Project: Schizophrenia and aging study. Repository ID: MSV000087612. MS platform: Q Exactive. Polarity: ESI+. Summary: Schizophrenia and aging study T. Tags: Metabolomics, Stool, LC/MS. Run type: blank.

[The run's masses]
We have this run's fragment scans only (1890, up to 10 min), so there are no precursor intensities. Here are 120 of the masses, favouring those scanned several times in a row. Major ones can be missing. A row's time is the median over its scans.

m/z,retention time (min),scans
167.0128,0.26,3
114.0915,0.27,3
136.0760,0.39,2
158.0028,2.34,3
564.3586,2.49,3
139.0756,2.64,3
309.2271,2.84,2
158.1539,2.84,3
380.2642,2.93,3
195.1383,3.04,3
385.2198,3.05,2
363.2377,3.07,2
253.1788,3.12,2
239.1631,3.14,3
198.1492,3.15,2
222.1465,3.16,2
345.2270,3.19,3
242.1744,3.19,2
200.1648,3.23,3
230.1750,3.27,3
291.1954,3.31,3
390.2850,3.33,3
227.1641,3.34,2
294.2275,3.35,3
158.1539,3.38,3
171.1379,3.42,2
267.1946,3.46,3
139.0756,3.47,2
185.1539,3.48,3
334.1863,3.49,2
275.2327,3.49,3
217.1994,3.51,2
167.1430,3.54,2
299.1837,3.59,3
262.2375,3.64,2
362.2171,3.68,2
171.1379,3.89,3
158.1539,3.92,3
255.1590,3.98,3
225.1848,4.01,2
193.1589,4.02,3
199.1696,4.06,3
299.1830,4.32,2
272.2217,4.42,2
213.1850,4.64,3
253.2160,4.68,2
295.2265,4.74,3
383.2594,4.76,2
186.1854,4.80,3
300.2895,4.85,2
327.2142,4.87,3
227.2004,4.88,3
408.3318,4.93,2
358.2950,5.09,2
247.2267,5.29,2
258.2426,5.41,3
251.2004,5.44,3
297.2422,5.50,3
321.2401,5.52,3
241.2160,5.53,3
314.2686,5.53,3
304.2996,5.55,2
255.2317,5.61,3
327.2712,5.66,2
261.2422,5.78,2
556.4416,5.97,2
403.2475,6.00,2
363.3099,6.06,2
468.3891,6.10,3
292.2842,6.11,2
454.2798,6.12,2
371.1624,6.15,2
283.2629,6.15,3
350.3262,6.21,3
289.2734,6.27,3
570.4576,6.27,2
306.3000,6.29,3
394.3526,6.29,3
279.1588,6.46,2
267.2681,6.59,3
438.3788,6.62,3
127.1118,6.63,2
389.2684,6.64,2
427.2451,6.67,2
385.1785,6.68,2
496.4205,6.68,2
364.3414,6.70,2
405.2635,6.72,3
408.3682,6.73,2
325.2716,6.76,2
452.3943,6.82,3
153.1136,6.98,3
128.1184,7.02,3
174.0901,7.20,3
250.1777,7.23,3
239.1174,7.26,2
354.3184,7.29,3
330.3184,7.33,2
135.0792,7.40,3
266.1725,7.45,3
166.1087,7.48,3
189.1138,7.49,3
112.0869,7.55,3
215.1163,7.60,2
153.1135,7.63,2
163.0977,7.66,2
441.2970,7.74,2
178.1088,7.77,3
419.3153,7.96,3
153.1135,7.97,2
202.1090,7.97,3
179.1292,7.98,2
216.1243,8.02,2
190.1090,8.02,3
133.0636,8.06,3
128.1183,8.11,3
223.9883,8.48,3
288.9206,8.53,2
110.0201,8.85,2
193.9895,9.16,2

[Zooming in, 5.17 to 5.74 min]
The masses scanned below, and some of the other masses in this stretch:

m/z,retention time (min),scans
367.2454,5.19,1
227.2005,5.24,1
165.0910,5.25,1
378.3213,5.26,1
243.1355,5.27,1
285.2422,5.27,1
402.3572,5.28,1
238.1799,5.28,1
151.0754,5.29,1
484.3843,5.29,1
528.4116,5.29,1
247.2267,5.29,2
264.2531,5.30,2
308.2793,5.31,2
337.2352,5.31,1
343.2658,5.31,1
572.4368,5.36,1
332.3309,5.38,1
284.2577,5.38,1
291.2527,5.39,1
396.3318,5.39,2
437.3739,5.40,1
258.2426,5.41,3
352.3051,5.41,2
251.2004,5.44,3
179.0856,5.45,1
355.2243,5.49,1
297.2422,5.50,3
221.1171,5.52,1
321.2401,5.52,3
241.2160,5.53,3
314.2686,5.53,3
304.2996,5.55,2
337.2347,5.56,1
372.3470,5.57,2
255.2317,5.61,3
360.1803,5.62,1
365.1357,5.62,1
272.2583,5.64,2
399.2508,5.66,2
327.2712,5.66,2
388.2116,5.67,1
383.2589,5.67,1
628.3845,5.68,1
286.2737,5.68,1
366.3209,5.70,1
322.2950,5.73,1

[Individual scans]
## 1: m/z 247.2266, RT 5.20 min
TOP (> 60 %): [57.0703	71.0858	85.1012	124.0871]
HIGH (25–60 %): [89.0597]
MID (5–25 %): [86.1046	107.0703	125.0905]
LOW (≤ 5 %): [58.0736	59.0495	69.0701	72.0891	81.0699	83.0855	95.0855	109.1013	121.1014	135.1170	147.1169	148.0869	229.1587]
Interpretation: The ion is C14H31O3+.

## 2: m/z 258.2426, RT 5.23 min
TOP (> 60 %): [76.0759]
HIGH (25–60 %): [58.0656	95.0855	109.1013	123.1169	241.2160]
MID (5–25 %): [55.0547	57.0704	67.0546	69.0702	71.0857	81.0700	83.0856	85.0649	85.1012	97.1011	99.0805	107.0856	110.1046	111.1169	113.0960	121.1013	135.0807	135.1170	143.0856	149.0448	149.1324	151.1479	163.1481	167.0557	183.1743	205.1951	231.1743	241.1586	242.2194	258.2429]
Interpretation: Losses from the precursor: NH3 to 241.2160. Likely formula C15H31NO2 ([M+H]+, ion C15H32NO2+). This scan alone may not settle the call.

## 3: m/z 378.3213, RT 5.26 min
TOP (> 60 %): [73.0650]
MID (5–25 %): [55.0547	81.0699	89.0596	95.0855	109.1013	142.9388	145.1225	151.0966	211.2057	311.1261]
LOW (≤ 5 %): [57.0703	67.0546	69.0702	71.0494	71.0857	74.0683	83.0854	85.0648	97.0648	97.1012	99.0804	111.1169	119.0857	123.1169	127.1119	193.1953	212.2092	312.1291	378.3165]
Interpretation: Likely formula C20H40O5 ([M+NH4]+, ion C20H44NO5+).

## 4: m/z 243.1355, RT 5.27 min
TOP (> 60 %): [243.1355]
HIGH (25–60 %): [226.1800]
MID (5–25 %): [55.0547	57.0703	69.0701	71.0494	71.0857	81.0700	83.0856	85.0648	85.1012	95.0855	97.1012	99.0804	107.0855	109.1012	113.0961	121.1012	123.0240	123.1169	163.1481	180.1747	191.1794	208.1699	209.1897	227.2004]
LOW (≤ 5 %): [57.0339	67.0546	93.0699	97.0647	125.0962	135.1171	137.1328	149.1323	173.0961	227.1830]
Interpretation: The ion is C14H20NaO2+. This ion alone may not settle the call.

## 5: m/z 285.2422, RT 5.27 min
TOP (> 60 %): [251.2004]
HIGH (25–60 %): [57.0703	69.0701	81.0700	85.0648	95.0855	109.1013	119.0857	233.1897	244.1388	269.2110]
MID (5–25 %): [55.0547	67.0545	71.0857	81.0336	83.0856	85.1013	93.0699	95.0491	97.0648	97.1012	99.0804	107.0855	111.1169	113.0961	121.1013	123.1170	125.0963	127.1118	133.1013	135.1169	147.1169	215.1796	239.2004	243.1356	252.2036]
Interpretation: Losses from the precursor: C2H6O to 239.2004. A weak lead: FA 16:1;O methyl ester, C17H32O3, [M+H]+.

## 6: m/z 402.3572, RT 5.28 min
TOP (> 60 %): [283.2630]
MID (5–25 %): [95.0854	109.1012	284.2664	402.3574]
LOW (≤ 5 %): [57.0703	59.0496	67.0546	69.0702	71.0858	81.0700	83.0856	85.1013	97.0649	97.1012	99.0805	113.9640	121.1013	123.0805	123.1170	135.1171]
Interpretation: Fragments: 283.2630 C18H35O2+, 109.1012 C8H13+, 95.0854 C7H11+. The ion is C23H48NO4+.
Structure candidates for C23H48NO4 [M]+, most likely first:
- 2-hexadecanoyloxyethyl-bis(2-hydroxyethyl)-methylazanium, CCCCCCCCCCCCCCCC(=O)OCC[N+](C)(CCO)CCO (0.37)
- other (0.63)

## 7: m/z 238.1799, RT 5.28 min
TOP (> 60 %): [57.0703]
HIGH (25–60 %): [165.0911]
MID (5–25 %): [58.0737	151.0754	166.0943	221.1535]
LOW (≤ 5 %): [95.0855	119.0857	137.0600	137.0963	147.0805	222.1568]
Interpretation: Losses from the precursor: NH3 to 221.1535. Tentatively 2,6-Di-tert-butyl-1,4-benzoquinone, CC(C)(C)C1=CC(=O)C=C(C(C)(C)C)C1=O (C14H20O2, [M+NH4]+).
Structure candidates for C14H20O2 [M+NH4]+, most likely first:
- 2,6-Di-tert-butyl-1,4-benzoquinone, CC(C)(C)C1=CC(=O)C=C(C(C)(C)C)C1=O (0.62)
- CC(C)(C)C1=CC(=O)C(C(C)(C)C)=CC1=O (0.12)
- other (0.26)

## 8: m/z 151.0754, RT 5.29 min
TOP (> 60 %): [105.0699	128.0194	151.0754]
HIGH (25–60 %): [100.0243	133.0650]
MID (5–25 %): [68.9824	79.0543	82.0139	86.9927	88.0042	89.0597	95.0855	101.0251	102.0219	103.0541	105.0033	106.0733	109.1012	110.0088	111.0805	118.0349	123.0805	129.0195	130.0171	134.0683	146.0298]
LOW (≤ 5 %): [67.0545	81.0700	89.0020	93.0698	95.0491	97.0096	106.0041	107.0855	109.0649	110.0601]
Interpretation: Losses from the precursor: H2O to 133.0650, CH2O2 to 105.0699. Ion formula probably C9H11O2+. Possibly formed in the source.

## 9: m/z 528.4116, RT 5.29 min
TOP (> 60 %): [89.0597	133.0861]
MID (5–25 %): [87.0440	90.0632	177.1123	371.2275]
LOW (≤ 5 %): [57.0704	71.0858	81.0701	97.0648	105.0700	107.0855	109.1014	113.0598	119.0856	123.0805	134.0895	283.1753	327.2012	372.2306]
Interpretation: Assigned product ions: 371.2275 C16H35O9+, 177.1123 C8H17O4+, 133.0861 C6H13O3+, 89.0597 C4H9O2+, 87.0440 C4H7O2+. Likely formula C26H54O9 ([M+NH4]+, ion C26H58NO9+). Likely class: Organooxygen compounds.
Structure candidates for C26H54O9 [M+NH4]+, most likely first:
- CCCCCCCCCCOCCOCCOCCOCCOCCOCCOCCOCCO (0.12)
- CCCCCCC(CCC)OCCOCCOCCOCCOCCOCCOCCOCCO (0.07)
- CCCCCCCCC(C)OCCOCCOCCOCCOCCOCCOCCOCCO (in silico) (0.04)
- other (0.77)

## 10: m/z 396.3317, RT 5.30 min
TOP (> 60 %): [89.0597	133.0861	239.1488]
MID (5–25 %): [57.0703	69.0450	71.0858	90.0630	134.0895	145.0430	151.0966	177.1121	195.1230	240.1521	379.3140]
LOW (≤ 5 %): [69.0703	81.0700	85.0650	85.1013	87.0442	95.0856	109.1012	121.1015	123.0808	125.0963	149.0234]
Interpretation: Peaks explained: 239.1488 C10H23O6+, 133.0861 C6H13O3+, 89.0597 C4H9O2+. Tentatively 2-[2-[2-[2-(2-decoxyethoxy)ethoxy]ethoxy]ethoxy]ethanol, CCCCCCCCCCOCCOCCOCCOCCOCCO or a related isomer (C20H42O6, [M+NH4]+). Likely class: Organooxygen compounds.

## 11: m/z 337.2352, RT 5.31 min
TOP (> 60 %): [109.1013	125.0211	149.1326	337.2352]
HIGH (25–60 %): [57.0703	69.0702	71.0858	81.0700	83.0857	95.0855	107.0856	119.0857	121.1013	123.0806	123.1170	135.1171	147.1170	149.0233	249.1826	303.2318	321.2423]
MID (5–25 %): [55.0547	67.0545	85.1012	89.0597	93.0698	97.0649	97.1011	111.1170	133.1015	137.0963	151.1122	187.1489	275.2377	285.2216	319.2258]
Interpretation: Losses from the precursor: H2O to 319.2258. Ion formula probably C18H34NaO4+. This ion alone may not settle the call.

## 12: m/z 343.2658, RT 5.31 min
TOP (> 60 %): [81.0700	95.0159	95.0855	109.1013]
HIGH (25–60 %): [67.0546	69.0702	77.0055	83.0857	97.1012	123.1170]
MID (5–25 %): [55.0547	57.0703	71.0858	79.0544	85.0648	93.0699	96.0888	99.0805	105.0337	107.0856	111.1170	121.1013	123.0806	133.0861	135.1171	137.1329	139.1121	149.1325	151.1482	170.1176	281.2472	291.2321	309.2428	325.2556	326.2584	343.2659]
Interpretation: Losses from the precursor: H2O to 325.2556. Assigned product ions: 109.1013 C8H13+, 95.0855 C7H11+, 95.0159 C2H7O2S+, 81.0700 C6H9+. Ion formula probably C20H39O2S+.

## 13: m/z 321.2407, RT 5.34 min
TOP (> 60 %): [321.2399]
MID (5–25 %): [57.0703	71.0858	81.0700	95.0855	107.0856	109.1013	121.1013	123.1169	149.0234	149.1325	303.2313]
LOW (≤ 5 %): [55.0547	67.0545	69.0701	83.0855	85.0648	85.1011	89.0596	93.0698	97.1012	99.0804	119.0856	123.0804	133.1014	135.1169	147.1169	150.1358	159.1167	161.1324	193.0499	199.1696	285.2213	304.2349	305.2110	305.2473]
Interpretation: Losses from the precursor: H2O to 303.2313. Ion formula probably C18H34NaO3+. This scan alone may not settle the call.

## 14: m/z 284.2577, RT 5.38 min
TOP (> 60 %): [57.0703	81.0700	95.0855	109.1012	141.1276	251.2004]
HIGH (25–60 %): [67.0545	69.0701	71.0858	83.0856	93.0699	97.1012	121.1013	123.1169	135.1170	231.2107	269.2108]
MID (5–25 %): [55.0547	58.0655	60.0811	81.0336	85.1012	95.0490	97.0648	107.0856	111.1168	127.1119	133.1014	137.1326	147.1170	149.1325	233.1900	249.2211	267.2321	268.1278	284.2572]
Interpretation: Losses from the precursor: NH3 to 267.2321, H2O + NH3 to 249.2211. Fragment formulas: 95.0855 C7H11+, 81.0700 C6H9+, 57.0703 C4H9+. The ion is C17H34NO2+.

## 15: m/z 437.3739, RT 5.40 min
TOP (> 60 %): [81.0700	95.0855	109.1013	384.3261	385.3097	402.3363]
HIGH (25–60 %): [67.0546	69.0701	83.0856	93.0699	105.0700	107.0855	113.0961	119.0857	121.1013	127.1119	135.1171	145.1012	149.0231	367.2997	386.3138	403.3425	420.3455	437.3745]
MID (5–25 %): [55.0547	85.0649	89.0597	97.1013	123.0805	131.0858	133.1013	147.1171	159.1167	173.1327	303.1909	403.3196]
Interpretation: Losses from the precursor: H2O + NH3 to 402.3363. Fragments with one fitting formula: 127.1119 C8H15O+, 113.0961 C7H13O+, 109.1013 C8H13+, 95.0855 C7H11+, 81.0700 C6H9+.

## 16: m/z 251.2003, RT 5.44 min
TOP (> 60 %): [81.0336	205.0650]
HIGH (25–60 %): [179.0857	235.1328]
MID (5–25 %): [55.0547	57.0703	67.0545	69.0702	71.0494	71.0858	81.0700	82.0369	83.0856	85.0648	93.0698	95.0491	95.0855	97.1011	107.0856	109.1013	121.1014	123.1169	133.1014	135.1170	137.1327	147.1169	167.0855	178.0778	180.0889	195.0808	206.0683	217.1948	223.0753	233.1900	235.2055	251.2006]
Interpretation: Likely formula C16H26O2 ([M+H]+, ion C16H27O2+).
Structure candidates for C16H26O2 [M+H]+, most likely first:
- 1-(furan-2-yl)dodecan-3-one, CCCCCCCCCC(=O)CCc1ccco1 (0.26)
- other (0.74)

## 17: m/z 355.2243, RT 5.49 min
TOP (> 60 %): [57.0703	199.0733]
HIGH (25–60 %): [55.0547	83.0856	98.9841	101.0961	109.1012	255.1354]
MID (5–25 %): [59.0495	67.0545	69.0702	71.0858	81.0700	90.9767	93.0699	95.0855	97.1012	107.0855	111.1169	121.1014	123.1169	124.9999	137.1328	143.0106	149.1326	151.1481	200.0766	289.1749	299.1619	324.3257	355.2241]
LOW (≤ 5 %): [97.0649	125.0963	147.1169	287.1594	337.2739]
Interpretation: Losses from the precursor: C4H8 to 299.1619. Likely formula C16H35O6P ([M+H]+, ion C16H36O6P+).
Structure candidates for C16H35O6P [M+H]+, most likely first:
- CCCCOCCOP(=O)(OCCCC)OCCOCCCC (in silico) (0.21)
- other (0.79)

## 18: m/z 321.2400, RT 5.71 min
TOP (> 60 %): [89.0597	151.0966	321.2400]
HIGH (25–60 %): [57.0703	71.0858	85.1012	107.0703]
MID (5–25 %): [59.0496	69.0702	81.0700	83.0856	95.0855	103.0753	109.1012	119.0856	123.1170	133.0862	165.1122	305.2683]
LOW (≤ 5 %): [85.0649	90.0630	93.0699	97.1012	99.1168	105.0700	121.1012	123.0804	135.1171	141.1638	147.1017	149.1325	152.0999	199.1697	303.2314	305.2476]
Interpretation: Ion formula probably C18H34NaO3+. The call may need more than this one scan.

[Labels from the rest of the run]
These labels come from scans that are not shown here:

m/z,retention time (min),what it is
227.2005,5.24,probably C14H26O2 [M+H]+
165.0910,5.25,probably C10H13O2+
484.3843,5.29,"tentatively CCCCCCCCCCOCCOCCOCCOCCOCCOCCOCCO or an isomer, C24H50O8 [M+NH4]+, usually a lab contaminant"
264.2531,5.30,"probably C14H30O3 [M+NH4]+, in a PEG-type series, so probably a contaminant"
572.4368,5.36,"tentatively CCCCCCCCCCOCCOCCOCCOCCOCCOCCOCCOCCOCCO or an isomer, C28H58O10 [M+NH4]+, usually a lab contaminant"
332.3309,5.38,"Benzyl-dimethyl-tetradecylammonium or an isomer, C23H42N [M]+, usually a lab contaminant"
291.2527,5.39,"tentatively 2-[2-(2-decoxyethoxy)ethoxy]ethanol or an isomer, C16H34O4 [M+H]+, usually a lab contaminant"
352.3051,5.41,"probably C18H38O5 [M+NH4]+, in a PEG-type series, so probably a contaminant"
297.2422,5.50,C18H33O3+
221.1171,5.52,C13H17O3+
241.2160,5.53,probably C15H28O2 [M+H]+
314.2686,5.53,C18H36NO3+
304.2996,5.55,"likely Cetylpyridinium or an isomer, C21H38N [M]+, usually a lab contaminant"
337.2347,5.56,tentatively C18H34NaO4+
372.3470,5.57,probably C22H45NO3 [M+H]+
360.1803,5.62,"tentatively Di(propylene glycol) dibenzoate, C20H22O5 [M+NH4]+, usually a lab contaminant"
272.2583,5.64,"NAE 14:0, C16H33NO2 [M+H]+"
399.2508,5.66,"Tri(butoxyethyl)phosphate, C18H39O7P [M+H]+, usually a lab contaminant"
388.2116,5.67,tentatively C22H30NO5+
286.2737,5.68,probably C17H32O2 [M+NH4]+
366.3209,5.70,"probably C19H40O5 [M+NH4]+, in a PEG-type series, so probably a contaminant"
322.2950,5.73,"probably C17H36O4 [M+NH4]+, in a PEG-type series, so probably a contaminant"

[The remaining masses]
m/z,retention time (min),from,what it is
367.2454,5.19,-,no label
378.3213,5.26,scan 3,probably C20H40O5 [M+NH4]+
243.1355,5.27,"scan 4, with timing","probably [M+Na]+ of the molecule that gives 238.1799 (tentatively 2,6-Di-tert-butyl-1,4-benzoquinone), usually a lab contaminant"
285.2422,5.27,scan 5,"tentatively FA 16:1;O methyl ester, C17H32O3 [M+H]+"
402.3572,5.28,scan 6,C23H48NO4+
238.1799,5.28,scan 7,"tentatively 2,6-Di-tert-butyl-1,4-benzoquinone, C14H20O2 [M+NH4]+, usually a lab contaminant"
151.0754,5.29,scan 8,tentatively C9H11O2+
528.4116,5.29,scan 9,"probably C26H54O9 [M+NH4]+, in a PEG-type series, so probably a contaminant"
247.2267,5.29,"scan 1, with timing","probably [M+H]+ of the molecule that gives 264.2531 (C14H30O3), in a PEG-type series, so probably a contaminant"
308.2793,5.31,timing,"probably [M+NH4]+ of the molecule that gives 291.2527 (tentatively 2-[2-(2-decoxyethoxy)ethoxy]ethanol or an isomer), usually a lab contaminant"
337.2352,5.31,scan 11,tentatively C18H34NaO4+
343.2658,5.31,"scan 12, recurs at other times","tentatively C20H39O2S+ (perhaps background, or a peak's tail)"
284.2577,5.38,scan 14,C17H34NO2+
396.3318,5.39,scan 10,"tentatively 2-[2-[2-[2-(2-decoxyethoxy)ethoxy]ethoxy]ethoxy]ethanol or an isomer, C20H42O6 [M+NH4]+, usually a lab contaminant"
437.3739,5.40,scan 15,no label
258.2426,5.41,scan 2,probably C15H31NO2 [M+H]+
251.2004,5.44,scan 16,probably C16H26O2 [M+H]+
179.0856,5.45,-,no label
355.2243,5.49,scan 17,probably C16H35O6P [M+H]+
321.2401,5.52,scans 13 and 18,tentatively C18H34NaO3+
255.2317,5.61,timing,probably [M+H-NH3]+ of the molecule that gives 272.2583 (NAE 14:0)
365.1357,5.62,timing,"probably [M+Na]+ of the molecule that gives 360.1803 (tentatively Di(propylene glycol) dibenzoate), usually a lab contaminant"
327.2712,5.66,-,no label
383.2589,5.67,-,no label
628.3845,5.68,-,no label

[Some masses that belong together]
- At 5.28 min, 2 masses probably come from one molecule, tentatively 2,6-Di-tert-butyl-1,4-benzoquinone (C14H20O2), usually a lab contaminant: 238.1799 [M+NH4]+ and 243.1355 [M+Na]+.
- At 5.30 min, 2 masses probably come from one molecule, C14H30O3, in a PEG-type series, so probably a contaminant: 264.2531 [M+NH4]+ and 247.2267 [M+H]+.
- At 5.39 min, 2 masses probably come from one molecule, tentatively 2-[2-(2-decoxyethoxy)ethoxy]ethanol or an isomer (C16H34O4), usually a lab contaminant: 291.2527 [M+H]+ and 308.2793 [M+NH4]+.
- At 5.62 min, 2 masses probably come from one molecule, tentatively Di(propylene glycol) dibenzoate (C20H22O5), usually a lab contaminant: 360.1803 [M+NH4]+ and 365.1357 [M+Na]+.
- At 5.64 min, 2 masses probably come from one molecule, NAE 14:0 (C16H33NO2): 272.2583 [M+H]+ and 255.2317 [M+H-NH3]+.